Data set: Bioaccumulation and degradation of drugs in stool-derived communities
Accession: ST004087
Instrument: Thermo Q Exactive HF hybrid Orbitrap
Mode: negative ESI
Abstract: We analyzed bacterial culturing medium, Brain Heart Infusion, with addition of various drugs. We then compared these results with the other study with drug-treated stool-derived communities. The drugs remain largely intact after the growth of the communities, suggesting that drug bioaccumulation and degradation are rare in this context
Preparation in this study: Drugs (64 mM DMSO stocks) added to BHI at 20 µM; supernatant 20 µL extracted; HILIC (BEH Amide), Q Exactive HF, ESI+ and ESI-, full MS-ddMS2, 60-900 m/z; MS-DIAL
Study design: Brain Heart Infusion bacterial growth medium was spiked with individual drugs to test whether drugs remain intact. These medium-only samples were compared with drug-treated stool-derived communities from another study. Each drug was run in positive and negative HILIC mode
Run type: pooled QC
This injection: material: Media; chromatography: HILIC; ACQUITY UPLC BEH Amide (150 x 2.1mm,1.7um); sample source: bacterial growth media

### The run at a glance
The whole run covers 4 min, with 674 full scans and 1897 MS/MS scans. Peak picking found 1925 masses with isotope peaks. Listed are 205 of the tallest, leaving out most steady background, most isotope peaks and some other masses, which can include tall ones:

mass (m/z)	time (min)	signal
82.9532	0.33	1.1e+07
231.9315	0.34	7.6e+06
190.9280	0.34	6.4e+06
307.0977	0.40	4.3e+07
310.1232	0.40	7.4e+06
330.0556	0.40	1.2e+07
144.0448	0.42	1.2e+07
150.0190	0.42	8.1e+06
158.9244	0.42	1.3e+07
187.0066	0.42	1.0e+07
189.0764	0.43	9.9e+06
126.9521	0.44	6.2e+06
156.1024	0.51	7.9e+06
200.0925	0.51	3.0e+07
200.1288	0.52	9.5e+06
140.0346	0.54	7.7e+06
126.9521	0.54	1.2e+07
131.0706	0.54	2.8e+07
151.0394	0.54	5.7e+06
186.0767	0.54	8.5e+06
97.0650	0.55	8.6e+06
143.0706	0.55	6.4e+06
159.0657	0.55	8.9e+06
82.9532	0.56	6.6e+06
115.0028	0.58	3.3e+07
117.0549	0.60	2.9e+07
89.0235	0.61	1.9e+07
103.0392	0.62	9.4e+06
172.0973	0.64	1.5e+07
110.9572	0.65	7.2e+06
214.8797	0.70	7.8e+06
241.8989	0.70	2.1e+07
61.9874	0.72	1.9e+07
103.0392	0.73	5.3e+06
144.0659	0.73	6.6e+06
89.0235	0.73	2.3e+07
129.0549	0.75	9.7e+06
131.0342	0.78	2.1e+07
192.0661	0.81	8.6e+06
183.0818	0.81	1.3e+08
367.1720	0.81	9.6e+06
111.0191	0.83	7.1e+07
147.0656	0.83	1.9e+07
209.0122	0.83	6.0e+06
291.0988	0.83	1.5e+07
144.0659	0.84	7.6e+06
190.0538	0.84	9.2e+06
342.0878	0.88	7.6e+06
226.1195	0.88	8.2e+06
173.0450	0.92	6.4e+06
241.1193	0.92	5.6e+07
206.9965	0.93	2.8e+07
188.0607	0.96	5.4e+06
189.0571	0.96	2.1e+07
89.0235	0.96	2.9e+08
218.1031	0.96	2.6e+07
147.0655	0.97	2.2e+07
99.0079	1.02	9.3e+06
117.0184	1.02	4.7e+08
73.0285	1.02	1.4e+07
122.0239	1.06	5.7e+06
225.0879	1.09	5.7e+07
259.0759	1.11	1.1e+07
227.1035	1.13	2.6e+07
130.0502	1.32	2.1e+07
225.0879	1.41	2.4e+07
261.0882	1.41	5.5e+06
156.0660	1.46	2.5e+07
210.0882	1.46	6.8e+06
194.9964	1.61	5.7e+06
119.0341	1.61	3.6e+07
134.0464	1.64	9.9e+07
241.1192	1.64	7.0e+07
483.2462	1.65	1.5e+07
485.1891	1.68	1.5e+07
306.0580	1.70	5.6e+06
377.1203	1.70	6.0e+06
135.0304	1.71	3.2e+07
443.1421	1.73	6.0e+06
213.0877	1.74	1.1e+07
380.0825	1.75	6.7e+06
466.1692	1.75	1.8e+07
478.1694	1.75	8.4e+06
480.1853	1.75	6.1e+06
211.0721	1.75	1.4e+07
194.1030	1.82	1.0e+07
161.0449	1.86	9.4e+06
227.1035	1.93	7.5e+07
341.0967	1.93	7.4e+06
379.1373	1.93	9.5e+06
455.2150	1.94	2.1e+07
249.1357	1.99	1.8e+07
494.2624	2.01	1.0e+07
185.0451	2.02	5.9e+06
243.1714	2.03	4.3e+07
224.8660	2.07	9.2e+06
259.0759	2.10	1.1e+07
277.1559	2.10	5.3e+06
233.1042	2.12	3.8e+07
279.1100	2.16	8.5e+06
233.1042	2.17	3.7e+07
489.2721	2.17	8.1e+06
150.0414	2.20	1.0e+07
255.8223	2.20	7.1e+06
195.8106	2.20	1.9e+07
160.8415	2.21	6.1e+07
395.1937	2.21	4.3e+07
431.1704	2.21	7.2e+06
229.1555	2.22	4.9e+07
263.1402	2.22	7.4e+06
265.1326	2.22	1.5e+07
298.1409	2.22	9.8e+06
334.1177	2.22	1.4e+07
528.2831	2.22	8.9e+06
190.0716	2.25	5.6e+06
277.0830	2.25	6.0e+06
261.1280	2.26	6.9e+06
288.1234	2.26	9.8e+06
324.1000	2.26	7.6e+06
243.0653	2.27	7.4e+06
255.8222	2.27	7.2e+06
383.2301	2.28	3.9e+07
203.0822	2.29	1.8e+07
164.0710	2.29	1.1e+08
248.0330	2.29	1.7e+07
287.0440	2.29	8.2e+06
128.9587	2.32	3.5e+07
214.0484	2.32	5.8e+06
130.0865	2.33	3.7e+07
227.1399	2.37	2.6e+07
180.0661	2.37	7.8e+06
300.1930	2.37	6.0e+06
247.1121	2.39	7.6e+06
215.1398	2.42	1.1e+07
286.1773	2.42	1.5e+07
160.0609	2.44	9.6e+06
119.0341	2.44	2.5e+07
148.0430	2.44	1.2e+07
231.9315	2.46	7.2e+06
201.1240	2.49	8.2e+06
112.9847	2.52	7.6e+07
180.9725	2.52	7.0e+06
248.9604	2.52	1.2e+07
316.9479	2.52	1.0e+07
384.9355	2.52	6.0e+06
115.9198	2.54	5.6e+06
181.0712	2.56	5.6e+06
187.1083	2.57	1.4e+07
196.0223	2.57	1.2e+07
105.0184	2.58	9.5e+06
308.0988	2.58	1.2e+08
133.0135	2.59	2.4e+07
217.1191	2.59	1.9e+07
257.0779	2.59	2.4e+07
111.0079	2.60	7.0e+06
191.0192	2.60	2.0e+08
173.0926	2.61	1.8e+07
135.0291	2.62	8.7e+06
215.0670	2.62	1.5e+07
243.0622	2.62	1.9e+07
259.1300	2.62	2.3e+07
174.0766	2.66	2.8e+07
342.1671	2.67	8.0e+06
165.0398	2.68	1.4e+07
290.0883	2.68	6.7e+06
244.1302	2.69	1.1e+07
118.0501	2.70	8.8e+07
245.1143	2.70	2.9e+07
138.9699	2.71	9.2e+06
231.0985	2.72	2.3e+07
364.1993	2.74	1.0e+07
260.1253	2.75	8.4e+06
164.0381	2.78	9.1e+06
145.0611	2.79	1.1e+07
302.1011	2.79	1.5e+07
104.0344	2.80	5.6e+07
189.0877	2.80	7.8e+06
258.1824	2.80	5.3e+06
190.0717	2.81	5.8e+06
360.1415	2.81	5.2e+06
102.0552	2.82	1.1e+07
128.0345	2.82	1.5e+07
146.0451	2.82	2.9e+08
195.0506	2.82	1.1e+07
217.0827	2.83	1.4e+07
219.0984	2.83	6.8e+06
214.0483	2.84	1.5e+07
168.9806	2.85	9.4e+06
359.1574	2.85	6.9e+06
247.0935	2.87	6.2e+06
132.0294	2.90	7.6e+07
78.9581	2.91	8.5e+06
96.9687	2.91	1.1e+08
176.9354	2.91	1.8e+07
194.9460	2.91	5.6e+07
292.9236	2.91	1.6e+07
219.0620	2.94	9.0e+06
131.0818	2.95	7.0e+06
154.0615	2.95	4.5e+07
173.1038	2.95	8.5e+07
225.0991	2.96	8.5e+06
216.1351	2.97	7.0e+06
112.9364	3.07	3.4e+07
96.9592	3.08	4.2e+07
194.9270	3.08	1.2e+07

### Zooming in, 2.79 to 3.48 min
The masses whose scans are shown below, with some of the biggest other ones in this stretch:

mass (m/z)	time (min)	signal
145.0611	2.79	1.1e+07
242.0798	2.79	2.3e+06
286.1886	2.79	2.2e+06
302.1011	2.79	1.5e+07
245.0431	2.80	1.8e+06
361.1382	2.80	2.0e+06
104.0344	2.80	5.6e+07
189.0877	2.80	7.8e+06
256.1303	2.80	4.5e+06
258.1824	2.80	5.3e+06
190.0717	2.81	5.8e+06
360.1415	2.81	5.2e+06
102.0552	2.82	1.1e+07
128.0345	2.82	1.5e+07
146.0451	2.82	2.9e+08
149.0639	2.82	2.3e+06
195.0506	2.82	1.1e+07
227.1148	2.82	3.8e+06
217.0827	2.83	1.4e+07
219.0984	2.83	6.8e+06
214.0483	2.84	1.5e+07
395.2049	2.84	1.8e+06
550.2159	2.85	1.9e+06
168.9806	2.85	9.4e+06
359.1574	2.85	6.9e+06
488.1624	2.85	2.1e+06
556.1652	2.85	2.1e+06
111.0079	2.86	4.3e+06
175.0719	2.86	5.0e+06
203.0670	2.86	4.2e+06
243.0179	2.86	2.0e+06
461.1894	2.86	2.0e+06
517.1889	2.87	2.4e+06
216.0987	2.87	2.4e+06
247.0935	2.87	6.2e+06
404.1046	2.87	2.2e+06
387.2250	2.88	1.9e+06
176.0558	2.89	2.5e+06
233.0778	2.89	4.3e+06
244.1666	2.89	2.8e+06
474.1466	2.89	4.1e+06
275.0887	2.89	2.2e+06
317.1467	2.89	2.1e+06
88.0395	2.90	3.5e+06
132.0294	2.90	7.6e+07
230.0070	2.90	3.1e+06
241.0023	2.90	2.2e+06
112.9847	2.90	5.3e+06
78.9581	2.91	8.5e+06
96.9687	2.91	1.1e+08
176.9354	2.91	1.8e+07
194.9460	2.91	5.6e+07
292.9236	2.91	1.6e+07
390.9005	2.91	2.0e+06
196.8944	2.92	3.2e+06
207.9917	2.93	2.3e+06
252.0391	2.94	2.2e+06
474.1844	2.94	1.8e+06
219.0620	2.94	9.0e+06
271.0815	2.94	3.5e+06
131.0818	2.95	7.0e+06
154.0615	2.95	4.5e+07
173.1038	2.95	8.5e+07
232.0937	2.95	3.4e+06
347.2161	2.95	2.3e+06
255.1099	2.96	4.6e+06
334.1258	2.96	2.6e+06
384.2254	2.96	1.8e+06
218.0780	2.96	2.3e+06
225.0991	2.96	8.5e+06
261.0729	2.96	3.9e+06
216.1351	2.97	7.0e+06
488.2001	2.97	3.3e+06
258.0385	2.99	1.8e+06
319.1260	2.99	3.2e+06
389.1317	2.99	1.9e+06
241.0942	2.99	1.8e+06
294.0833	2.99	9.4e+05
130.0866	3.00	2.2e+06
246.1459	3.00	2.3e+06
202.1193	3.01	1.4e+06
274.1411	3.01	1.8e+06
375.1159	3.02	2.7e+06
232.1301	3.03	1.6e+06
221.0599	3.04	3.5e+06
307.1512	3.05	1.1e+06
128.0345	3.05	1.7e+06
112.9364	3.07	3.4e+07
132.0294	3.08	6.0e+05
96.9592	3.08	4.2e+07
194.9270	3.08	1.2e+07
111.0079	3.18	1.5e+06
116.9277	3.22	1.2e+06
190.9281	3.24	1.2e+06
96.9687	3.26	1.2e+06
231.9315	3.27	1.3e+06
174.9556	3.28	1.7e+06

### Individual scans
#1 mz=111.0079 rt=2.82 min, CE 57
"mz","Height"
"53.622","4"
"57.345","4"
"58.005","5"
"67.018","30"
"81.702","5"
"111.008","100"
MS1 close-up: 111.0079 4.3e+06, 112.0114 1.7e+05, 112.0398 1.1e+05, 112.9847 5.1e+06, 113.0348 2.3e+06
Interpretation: C5H3O3-; most likely C5H4O3 as [M-H]-. No structure assigned. This scan alone may not settle the call. Estimated probability 0.84.
Peak assignments:
  67.018 = C4H3O-
  111.008 = C5H3O3- precursor
Candidates for C5H4O3 [M-H]-, with the chance of each:
  3-Furoic acid, O=C(O)c1ccoc1 0.32
  2-Furoic acid, O=C(O)c1ccco1 0.06
  4-hydroxy-5-methylidenefuran-2-one, C=C1OC(=O)C=C1O 0.04
  other 0.58

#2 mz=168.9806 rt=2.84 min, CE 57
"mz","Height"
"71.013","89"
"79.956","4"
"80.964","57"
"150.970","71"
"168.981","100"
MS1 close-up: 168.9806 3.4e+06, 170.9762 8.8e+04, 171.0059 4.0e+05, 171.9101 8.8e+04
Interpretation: Likely 3-sulfolactic acid, O=C(O)C(O)CS(=O)(=O)O (C3H6O6S, [M-H]-). Estimated probability 0.77.
Peak assignments:
  71.013 = C3H3O2-
  80.964 = HO3S-
  150.970 = C3H3O5S-
  168.981 = C3H5O6S- precursor
Candidates for C3H6O6S [M-H]-, with the chance of each:
  3-sulfolactic acid, O=C(O)C(O)CS(=O)(=O)O 0.77
  other 0.23

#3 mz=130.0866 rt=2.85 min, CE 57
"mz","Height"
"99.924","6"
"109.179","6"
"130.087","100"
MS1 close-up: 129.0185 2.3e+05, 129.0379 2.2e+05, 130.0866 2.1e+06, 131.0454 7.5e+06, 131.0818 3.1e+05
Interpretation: Ion formula probably C6H12NO2-. This scan alone may not settle the call.

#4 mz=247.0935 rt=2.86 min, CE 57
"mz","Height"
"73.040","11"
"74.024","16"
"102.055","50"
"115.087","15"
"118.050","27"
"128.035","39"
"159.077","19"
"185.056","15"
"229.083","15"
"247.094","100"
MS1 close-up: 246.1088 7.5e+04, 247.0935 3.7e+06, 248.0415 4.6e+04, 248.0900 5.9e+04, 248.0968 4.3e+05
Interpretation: [M-H]- of C9H16N2O6; a weak lead is Thr-Glu, CC(O)C(N)C(=O)NC(CCC(=O)O)C(=O)O or something close to it. Estimated probability 0.66.
Peak assignments:
  73.040 = C2H5N2O-
  74.024 = C2H4NO2-
  102.055 = C4H8NO2-
  115.087 = C5H11N2O-
  118.050 = C4H8NO3-
  128.035 = C5H6NO3-
  159.077 = C6H11N2O3-
  185.056 = C7H9N2O4-
  229.083 = C9H13N2O5-
  247.094 = C9H15N2O6- precursor

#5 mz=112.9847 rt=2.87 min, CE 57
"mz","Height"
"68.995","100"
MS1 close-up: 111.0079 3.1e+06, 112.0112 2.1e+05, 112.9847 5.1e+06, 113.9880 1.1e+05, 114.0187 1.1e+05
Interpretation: C2F3O2-; most likely C2HF3O2 as [M-H]-. No structure assigned. This scan alone may not settle the call. Estimated probability 0.90.
Peak assignments:
  68.995 = CF3-
Candidates for C2HF3O2 [M-H]-, with the chance of each:
  Trifluoroacetic acid, O=C(O)C(F)(F)F 0.43
  2,2-difluoro-2-hydroxyacetyl fluoride, O=C(F)C(O)(F)F 0.04
  other 0.53

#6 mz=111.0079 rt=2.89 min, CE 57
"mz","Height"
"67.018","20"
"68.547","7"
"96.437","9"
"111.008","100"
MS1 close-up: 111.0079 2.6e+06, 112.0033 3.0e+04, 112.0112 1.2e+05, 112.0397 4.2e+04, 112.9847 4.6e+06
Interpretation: C5H3O3-; most likely C5H4O3 as [M-H]-. No structure assigned. This scan alone may not settle the call. Estimated probability 0.91.
Peak assignments:
  67.018 = C4H3O-
  111.008 = C5H3O3- precursor
Candidates for C5H4O3 [M-H]-, with the chance of each:
  3-Furoic acid, O=C(O)c1ccoc1 0.37
  other 0.63

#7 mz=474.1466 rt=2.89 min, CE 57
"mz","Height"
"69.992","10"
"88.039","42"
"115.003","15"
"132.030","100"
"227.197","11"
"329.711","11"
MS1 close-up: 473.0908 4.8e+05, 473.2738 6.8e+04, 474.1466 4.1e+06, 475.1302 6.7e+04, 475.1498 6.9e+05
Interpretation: No annotation.

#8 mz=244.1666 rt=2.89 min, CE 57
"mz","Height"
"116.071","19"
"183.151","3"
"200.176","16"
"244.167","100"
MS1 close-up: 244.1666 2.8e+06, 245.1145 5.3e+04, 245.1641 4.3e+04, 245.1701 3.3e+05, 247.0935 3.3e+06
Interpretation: [M-H]- of C11H23N3O3; a weak lead is Lysylvaline, CC(C)C(NC(=O)C(N)CCCCN)C(=O)O or something close to it. Estimated probability 0.60.
Peak assignments:
  116.071 = C5H10NO2-
  200.176 = C10H22N3O-
  244.167 = C11H22N3O3- precursor

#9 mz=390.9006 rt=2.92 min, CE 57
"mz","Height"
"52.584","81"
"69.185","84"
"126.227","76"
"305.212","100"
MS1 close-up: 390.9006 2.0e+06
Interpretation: Reads as inorganic or metal-containing ion. This scan alone may not settle the call. Estimated probability 0.78.

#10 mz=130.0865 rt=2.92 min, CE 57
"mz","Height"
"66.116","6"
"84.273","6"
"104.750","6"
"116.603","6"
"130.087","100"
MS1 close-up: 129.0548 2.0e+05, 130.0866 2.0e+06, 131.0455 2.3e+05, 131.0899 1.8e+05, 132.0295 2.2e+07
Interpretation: Composition C6H12NO2-; not identified further. Possibly formed in the source.

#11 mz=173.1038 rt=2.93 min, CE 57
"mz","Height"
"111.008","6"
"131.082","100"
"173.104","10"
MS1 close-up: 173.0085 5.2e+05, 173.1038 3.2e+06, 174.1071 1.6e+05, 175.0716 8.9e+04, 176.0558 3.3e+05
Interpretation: [M-H]- of C6H14N4O2: Arginine, NC(N)=NCCCC(N)C(=O)O. Estimated probability 0.92. Class: Carboxylic acids and derivatives.
Peak assignments:
  131.082 = C5H11N2O2-
  173.104 = C6H13N4O2- precursor
Candidates for C6H14N4O2 [M-H]-, with the chance of each:
  Arginine, NC(N)=NCCCC(N)C(=O)O 0.92
  other 0.08

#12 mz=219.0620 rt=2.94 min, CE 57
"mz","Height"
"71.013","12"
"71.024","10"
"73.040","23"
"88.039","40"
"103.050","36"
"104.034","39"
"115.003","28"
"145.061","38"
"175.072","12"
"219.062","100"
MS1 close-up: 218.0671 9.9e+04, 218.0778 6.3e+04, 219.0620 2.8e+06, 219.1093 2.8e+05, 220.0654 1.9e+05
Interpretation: [M-H]- of C7H12N2O6; a weak lead is H-ser-asp-oh, NC(CO)C(=O)NC(CC(=O)O)C(=O)O or something close to it. Estimated probability 0.63.
Peak assignments:
  71.013 = C3H3O2-
  71.024 = C2H3N2O-
  73.040 = C2H5N2O-
  88.039 = C3H6NO2-
  103.050 = C3H7N2O2-
  104.034 = C3H6NO3-
  115.003 = C4H3O4-
  145.061 = C5H9N2O3-
  175.072 = C6H11N2O4-
  219.062 = C7H11N2O6- precursor

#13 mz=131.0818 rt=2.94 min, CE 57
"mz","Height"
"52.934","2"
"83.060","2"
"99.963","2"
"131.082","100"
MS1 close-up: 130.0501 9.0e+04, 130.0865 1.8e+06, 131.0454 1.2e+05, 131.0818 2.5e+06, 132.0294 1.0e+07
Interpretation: Comes out with scan 11, whose fragments include this mass, so it may be a piece formed before the scan. Going by this scan only: Ion formula probably C5H11N2O2-.

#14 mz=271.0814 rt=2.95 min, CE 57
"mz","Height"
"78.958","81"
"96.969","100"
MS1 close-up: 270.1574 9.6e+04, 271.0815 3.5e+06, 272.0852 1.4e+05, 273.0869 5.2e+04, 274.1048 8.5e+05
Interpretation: Ranked ion formulas (unconfirmed): C6H16N4O6P- 0.25.

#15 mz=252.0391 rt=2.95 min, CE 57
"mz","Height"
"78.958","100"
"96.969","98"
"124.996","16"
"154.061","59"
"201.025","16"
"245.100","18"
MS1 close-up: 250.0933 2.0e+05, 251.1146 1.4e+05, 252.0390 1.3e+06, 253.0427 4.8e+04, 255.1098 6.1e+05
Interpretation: Ion formula probably C6H11N3O6P-. Estimated probability 0.82. Class: Carboxylic acids and derivatives.
Peak assignments:
  78.958 = O3P-
  96.969 = H2O4P-
  154.061 = C6H8N3O2-

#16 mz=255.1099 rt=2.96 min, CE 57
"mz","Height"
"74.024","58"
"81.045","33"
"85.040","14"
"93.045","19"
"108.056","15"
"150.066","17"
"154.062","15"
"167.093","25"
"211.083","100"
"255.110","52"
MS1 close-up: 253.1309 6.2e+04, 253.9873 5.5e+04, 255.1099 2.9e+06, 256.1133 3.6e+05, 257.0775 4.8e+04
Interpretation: Likely Histidylthreonine, CC(O)C(NC(=O)C(N)Cc1c[nH]cn1)C(=O)O or a close isomer (C10H16N4O4, [M-H]-). Estimated probability 0.71.
Peak assignments:
  74.024 = C2H4NO2-
  81.045 = C4H5N2-
  85.040 = C3H5N2O-
  93.045 = C5H5N2-
  108.056 = C5H6N3-
  150.066 = C7H8N3O-
  154.062 = C6H8N3O2-
  167.093 = C7H11N4O-
  211.083 = C8H11N4O3-
  255.110 = C10H15N4O4- precursor

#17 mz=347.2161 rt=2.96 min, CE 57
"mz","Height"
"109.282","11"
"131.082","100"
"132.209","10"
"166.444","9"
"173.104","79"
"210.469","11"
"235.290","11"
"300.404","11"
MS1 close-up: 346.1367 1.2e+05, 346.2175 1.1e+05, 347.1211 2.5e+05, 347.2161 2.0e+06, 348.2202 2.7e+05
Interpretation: Appears at about the same time as scan 11, and the two masses fit one molecule, C6H14N4O2, as [M-H]- there and [2M-H]- here. That would make the ion C12H27N8O4-.
Peak assignments:
  131.082 = C5H11N2O2-
  173.104 = C6H13N4O2-

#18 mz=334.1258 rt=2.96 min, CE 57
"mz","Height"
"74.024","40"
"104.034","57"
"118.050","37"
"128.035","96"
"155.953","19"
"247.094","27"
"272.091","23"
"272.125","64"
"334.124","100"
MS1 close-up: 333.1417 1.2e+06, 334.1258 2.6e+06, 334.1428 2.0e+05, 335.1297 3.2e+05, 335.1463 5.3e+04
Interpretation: [M-H]- of C12H21N3O8; a weak lead is Thr-Glu-Ser, CC(O)C(N)C(=O)NC(CCC(=O)O)C(=O)NC(CO)C(=O)O or something close to it. Estimated probability 0.53. Class: Polypeptides. This scan alone may not settle the call.
Peak assignments:
  74.024 = C2H4NO2-
  104.034 = C3H6NO3-
  118.050 = C4H8NO3-
  128.035 = C5H6NO3-
  272.125 = C11H18N3O5-
  334.124 = C12H20N3O8- precursor

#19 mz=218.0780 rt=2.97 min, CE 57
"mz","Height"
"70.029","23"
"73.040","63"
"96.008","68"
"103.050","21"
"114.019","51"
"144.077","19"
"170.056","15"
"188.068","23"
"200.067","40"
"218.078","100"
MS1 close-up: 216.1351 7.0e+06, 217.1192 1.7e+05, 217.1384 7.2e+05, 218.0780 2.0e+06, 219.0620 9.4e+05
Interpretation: [M-H]- of C7H13N3O5; a weak lead is Ser-Asn, NC(=O)CC(NC(=O)C(N)CO)C(=O)O or something close to it. Estimated probability 0.70.
Peak assignments:
  70.029 = C3H4NO-
  73.040 = C2H5N2O-
  96.008 = C4H2NO2-
  103.050 = C3H7N2O2-
  114.019 = C4H4NO3-
  144.077 = C5H10N3O2-
  170.056 = C6H8N3O3-
  188.068 = C6H10N3O4-
  200.067 = C7H10N3O4-
  218.078 = C7H12N3O5- precursor

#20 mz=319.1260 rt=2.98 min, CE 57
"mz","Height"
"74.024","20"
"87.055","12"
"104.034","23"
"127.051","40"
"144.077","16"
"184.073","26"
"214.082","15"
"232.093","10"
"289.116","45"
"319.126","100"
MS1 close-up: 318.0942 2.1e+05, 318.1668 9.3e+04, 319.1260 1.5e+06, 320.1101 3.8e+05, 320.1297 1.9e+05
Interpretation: C11H19N4O7-; most likely C11H20N4O7 as [M-H]-. No structure assigned. Estimated probability 0.98.
Peak assignments:
  74.024 = C2H4NO2-
  87.055 = C3H7N2O-
  104.034 = C3H6NO3-
  127.051 = C5H7N2O2-
  144.077 = C5H10N3O2-
  214.082 = C8H12N3O4-
  232.093 = C8H14N3O5-
  319.126 = C11H19N4O7- precursor
Candidates for C11H20N4O7 [M-H]-, with the chance of each:
  Ser-Gln-Ser, NC(=O)CCC(NC(=O)C(N)CO)C(=O)NC(CO)C(=O)O 0.10
  other 0.90

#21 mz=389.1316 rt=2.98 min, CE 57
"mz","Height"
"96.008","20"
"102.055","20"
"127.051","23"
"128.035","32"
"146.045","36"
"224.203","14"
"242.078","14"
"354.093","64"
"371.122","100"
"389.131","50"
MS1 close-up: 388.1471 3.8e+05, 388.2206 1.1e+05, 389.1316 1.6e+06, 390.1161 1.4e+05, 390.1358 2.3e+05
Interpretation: [M-H]- of C14H22N4O9; a weak lead is Asp-Gln-Glu, NC(=O)CCC(NC(=O)C(N)CC(=O)O)C(=O)NC(CCC(=O)O)C(=O)O or something close to it. Estimated probability 0.57. Class: Polypeptides.
Peak assignments:
  96.008 = C4H2NO2-
  102.055 = C4H8NO2-
  127.051 = C5H7N2O2-
  128.035 = C5H6NO3-
  146.045 = C5H8NO4-
  354.093 = C14H16N3O8-
  371.122 = C14H19N4O8-
  389.131 = C14H21N4O9- precursor

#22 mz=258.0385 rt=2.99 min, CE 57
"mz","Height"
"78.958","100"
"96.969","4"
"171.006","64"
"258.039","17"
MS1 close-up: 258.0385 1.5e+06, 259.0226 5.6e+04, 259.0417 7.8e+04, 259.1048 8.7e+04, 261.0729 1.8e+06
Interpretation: [M-H]- of C6H14NO8P; best candidate, uncertain: glycero-3-phosphoserine, NC(COP(=O)(O)OCC(O)CO)C(=O)O. Estimated probability 0.64.
Peak assignments:
  78.958 = O3P-
  96.969 = H2O4P-
  171.006 = C3H8O6P-
  258.039 = C6H13NO8P- precursor
Candidates for C6H14NO8P [M-H]-, with the chance of each:
  glycero-3-phosphoserine, NC(COP(=O)(O)OCC(O)CO)C(=O)O 0.64
  NC(COP(=O)(O)OC(CO)CO)C(=O)O 0.05
  other 0.31

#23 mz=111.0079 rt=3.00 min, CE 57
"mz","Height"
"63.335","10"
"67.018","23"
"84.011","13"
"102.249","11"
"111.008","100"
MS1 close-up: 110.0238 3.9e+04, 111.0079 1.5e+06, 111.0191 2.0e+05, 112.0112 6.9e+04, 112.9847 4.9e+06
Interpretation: C5H3O3-; most likely C5H4O3 as [M-H]-. No structure assigned.

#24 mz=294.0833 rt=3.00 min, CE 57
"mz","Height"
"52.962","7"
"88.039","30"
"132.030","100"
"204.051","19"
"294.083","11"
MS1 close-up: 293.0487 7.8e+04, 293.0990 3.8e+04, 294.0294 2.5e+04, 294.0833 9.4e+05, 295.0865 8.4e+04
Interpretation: [M-H]- of C10H17NO9; best candidate, uncertain: O=C(O)CC(NCC(=O)C(O)C(O)C(O)CO)C(=O)O. Estimated probability 0.52.
Peak assignments:
  88.039 = C3H6NO2-
  132.030 = C4H6NO4-
  204.051 = C7H10NO6-
  294.083 = C10H16NO9- precursor
Candidates for C10H17NO9 [M-H]-, with the chance of each:
  O=C(O)CC(NCC(=O)C(O)C(O)C(O)CO)C(=O)O 0.52
  O=C(O)CC(NCC1(O)OC(CO)C(O)C1O)C(=O)O 0.04
  other 0.44

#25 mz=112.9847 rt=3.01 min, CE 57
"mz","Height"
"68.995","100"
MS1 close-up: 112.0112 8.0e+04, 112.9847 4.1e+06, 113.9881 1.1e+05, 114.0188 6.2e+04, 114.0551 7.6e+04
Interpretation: Likely Trifluoroacetic acid, O=C(O)C(F)(F)F (C2HF3O2, [M-H]-). This scan alone may not settle the call. Estimated probability 0.77.
Peak assignments:
  68.995 = CF3-
Candidates for C2HF3O2 [M-H]-, with the chance of each:
  Trifluoroacetic acid, O=C(O)C(F)(F)F 0.77
  other 0.23

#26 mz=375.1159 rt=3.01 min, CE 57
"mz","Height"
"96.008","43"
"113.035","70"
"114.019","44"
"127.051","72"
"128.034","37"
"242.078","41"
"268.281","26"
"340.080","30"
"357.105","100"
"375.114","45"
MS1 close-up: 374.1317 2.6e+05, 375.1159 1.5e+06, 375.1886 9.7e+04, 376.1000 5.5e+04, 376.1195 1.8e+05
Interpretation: Likely Asp-Glu-Asn, NC(=O)CC(NC(=O)C(CCC(=O)O)NC(=O)C(N)CC(=O)O)C(=O)O or a close isomer (C13H20N4O9, [M-H]-). Estimated probability 0.72. Class: Polypeptides.
Peak assignments:
  96.008 = C4H2NO2-
  113.035 = C4H5N2O2-
  114.019 = C4H4NO3-
  127.051 = C5H7N2O2-
  128.034 = C5H6NO3-
  357.105 = C13H17N4O8-
  375.114 = C13H19N4O9- precursor

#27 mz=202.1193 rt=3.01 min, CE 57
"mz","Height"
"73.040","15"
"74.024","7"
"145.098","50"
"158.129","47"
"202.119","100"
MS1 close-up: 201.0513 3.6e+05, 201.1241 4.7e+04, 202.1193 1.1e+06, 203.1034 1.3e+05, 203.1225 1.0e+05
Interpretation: Likely GK dipeptide, NCCCCC(NC(=O)CN)C(=O)O or a close isomer (C8H17N3O3, [M-H]-). Estimated probability 0.72.
Peak assignments:
  73.040 = C2H5N2O-
  74.024 = C2H4NO2-
  145.098 = C6H13N2O2-
  158.129 = C7H16N3O-
  202.119 = C8H16N3O3- precursor

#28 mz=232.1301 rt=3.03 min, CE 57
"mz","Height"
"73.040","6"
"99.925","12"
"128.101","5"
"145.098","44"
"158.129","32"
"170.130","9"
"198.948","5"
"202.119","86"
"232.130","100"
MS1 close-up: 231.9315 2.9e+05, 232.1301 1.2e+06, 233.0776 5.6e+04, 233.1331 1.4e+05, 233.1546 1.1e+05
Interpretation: [M-H]- of C9H19N3O4; a weak lead is Seryl-lysine, NCCCCC(NC(=O)C(N)CO)C(=O)O or something close to it. Estimated probability 0.69.
Peak assignments:
  73.040 = C2H5N2O-
  145.098 = C6H13N2O2-
  158.129 = C7H16N3O-
  170.130 = C8H16N3O-
  202.119 = C8H16N3O3-
  232.130 = C9H18N3O4- precursor

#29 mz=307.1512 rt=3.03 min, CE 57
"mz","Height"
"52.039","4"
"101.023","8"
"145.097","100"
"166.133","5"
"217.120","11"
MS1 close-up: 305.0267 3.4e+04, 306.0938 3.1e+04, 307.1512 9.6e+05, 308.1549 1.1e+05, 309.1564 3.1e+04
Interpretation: Likely fructosyl-lysine, NC(CCCCNCC(=O)C(O)C(O)C(O)CO)C(=O)O (C12H24N2O7, [M-H]-). Estimated probability 0.85. Class: Carboxylic acids and derivatives.
Peak assignments:
  101.023 = C4H5O3-
  145.097 = C6H13N2O2-
Candidates for C12H24N2O7 [M-H]-, with the chance of each:
  fructosyl-lysine, NC(CCCCNCC(=O)C(O)C(O)C(O)CO)C(=O)O 0.85
  other 0.15

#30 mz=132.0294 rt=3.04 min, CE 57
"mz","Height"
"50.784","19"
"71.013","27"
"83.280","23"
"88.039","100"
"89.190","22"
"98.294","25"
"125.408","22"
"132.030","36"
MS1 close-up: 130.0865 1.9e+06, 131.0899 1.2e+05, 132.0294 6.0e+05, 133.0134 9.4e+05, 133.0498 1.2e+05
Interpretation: C4H6NO4-; most likely C4H7NO4 as [M-H]-. No structure assigned. This scan alone may not settle the call. Estimated probability 0.91.
Peak assignments:
  71.013 = C3H3O2-
  88.039 = C3H6NO2-
  132.030 = C4H6NO4- precursor
Candidates for C4H7NO4 [M-H]-, with the chance of each:
  Aspartic acid, NC(CC(=O)O)C(=O)O 0.37
  Iminodiacetic acid, O=C(O)CNCC(=O)O 0.09
  CC(OC(=O)O)C(N)=O (in silico) 0.03
  other 0.51

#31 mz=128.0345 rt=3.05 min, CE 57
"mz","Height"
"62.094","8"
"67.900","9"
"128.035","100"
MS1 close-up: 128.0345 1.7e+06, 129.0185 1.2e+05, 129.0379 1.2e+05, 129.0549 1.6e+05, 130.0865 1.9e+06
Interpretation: Ion formula probably C5H6NO3-. This scan alone may not settle the call.

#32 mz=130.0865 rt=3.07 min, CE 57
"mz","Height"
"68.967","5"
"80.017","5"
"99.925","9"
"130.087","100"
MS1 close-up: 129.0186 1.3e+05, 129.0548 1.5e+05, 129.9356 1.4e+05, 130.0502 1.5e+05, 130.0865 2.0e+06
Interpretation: Ion formula probably C6H12NO2-.

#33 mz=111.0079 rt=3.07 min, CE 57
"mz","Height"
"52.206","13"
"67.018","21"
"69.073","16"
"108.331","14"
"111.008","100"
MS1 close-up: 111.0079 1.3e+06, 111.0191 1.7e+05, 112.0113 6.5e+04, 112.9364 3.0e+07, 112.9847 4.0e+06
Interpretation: Composition C5H3O3-; not identified further. This scan alone may not settle the call.

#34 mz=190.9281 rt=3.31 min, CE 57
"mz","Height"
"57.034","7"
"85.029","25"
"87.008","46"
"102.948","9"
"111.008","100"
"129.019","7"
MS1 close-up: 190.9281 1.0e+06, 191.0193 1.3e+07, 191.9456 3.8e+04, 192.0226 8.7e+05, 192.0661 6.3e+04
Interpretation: Reads as inorganic or metal-containing ion. This scan alone may not settle the call. Estimated probability 0.78. The spectrum may be mixed.

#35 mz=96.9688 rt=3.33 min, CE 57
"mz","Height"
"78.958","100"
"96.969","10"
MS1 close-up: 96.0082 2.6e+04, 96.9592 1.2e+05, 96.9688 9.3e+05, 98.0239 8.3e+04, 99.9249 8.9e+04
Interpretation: Ion formula probably CH2ClO3-. This scan alone may not settle the call. Estimated probability 0.79.
Peak assignments:
  78.958 = CClO2-
  96.969 = CH2ClO3- precursor

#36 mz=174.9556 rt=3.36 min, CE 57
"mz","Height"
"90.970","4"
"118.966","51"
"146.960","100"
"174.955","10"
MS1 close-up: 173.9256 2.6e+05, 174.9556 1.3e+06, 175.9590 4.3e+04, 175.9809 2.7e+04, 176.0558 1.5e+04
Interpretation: Likely calcium adduct ion: CaC3H3O6-. Estimated probability 0.89.

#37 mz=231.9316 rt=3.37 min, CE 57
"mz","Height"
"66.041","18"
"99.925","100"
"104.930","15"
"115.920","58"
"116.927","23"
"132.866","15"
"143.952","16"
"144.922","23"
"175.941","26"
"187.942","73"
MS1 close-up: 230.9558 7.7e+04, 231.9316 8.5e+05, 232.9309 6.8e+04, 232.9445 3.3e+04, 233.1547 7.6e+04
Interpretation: Reads as inorganic or metal-containing ion. Estimated probability 0.80.

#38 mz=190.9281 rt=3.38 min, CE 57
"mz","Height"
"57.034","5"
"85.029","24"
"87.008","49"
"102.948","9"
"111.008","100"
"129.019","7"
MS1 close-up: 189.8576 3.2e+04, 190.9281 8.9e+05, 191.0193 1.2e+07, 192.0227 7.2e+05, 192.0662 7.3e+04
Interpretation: Reads as inorganic or metal-containing ion. This scan alone may not settle the call. Estimated probability 0.78. The spectrum may be mixed.

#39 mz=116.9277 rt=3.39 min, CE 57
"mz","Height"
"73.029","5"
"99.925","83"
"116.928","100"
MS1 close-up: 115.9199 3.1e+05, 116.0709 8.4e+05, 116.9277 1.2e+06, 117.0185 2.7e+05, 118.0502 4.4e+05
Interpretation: Reads as inorganic or metal-containing ion. Estimated probability 0.65.

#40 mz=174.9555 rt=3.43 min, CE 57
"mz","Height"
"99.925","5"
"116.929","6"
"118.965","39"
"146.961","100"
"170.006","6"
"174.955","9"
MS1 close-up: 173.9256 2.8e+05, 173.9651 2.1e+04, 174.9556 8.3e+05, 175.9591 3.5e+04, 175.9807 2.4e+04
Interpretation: Likely calcium adduct ion: CaC3H3O6-. Estimated probability 0.89.

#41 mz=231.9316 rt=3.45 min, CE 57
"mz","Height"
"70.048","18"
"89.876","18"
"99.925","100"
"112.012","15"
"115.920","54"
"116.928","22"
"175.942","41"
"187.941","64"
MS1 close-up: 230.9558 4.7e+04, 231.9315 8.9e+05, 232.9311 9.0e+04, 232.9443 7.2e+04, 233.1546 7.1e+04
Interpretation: Reads as inorganic or metal-containing ion. Estimated probability 0.80.

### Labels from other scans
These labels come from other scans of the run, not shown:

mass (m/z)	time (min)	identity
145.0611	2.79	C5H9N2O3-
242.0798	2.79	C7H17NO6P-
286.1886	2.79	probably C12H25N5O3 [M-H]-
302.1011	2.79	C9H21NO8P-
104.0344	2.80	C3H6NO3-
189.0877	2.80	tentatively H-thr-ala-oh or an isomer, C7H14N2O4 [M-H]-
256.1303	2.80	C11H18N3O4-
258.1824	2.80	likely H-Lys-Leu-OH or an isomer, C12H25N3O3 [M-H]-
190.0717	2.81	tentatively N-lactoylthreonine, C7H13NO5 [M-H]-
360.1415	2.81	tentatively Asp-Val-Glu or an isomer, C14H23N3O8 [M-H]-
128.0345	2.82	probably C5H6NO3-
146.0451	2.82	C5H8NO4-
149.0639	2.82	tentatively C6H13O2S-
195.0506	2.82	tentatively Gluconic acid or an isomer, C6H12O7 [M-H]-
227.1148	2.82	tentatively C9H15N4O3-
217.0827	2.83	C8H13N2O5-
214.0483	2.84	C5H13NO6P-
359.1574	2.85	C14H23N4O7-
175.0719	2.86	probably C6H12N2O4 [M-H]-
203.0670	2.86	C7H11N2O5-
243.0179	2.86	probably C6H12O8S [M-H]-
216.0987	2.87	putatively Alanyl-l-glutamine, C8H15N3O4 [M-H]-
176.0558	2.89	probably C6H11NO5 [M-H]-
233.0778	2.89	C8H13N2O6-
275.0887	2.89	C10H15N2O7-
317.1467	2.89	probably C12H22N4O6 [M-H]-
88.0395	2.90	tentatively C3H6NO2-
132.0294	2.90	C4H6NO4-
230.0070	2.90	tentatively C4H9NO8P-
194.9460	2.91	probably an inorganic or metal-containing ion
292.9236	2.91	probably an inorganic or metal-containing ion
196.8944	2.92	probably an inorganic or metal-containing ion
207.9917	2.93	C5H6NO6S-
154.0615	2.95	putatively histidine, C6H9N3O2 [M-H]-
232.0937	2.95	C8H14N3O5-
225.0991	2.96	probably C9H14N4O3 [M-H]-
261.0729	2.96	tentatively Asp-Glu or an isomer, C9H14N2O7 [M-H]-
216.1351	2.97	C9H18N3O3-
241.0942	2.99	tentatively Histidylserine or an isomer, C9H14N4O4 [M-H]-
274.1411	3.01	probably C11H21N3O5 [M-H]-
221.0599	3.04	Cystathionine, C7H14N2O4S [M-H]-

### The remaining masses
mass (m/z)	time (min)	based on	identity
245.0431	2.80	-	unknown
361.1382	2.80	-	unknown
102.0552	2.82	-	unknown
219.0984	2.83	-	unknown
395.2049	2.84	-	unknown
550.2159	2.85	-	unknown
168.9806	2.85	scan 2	likely 3-sulfolactic acid, C3H6O6S [M-H]-
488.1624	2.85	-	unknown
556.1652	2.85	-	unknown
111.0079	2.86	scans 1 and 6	probably C5H4O3 [M-H]-
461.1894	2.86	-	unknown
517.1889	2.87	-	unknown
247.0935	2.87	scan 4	tentatively Thr-Glu or an isomer, C9H16N2O6 [M-H]-
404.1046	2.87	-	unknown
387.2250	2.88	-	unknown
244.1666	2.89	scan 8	tentatively Lysylvaline or an isomer, C11H23N3O3 [M-H]-
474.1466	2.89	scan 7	unknown
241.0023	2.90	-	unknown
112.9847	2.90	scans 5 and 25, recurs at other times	likely Trifluoroacetic acid, C2HF3O2 [M-H]-, usually a lab contaminant (perhaps background, or a peak's tail)
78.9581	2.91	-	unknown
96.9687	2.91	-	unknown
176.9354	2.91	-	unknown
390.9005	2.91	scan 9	probably an inorganic or metal-containing ion
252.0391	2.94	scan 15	tentatively C6H11N3O6P-
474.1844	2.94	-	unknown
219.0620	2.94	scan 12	tentatively H-ser-asp-oh or an isomer, C7H12N2O6 [M-H]-
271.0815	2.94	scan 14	unknown
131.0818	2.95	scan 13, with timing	C5H11N2O2-, probably an in-source fragment of the molecule that gives 173.1038 (Arginine)
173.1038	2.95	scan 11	Arginine, C6H14N4O2 [M-H]-
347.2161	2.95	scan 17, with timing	probably [2M-H]- of the molecule that gives 173.1038 (Arginine)
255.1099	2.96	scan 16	likely Histidylthreonine or an isomer, C10H16N4O4 [M-H]-
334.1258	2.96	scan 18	tentatively Thr-Glu-Ser or an isomer, C12H21N3O8 [M-H]-
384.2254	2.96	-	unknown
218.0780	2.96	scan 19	tentatively Ser-Asn or an isomer, C7H13N3O5 [M-H]-
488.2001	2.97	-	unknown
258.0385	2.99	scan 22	tentatively glycero-3-phosphoserine, C6H14NO8P [M-H]-
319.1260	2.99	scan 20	probably C11H20N4O7 [M-H]-
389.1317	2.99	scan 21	tentatively Asp-Gln-Glu or an isomer, C14H22N4O9 [M-H]-
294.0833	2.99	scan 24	tentatively O=C(O)CC(NCC(=O)C(O)C(O)C(O)CO)C(=O)O, C10H17NO9 [M-H]-
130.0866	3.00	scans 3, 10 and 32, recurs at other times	tentatively C6H12NO2- (perhaps background, or a peak's tail)
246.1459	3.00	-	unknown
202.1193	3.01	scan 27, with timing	likely GK dipeptide or an isomer, C8H17N3O3 [M-H]-, though it may just be an in-source fragment of the molecule that gives 232.1301 (tentatively Seryl-lysine or an isomer)
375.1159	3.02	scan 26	likely Asp-Glu-Asn or an isomer, C13H20N4O9 [M-H]-
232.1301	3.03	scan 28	tentatively Seryl-lysine or an isomer, C9H19N3O4 [M-H]-
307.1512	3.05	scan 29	likely fructosyl-lysine, C12H24N2O7 [M-H]-
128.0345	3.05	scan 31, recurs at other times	tentatively C5H6NO3- (perhaps background, or a peak's tail)
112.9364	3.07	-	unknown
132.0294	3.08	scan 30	probably C4H7NO4 [M-H]-
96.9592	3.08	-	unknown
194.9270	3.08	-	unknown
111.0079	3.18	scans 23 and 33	probably C5H4O3 [M-H]-
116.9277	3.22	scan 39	probably an inorganic or metal-containing ion
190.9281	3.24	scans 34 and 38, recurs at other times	probably an inorganic or metal-containing ion (perhaps background, or a peak's tail)
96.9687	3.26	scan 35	tentatively CH2ClO3-
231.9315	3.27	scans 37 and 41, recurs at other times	probably an inorganic or metal-containing ion (perhaps background, or a peak's tail)
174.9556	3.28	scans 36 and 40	probably a calcium adduct ion

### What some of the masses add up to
- At 2.95 min, 3 masses probably come from one molecule, Arginine (C6H14N4O2): 173.1038 [M-H]-, 347.2161 [2M-H]- and 131.0818 fragment.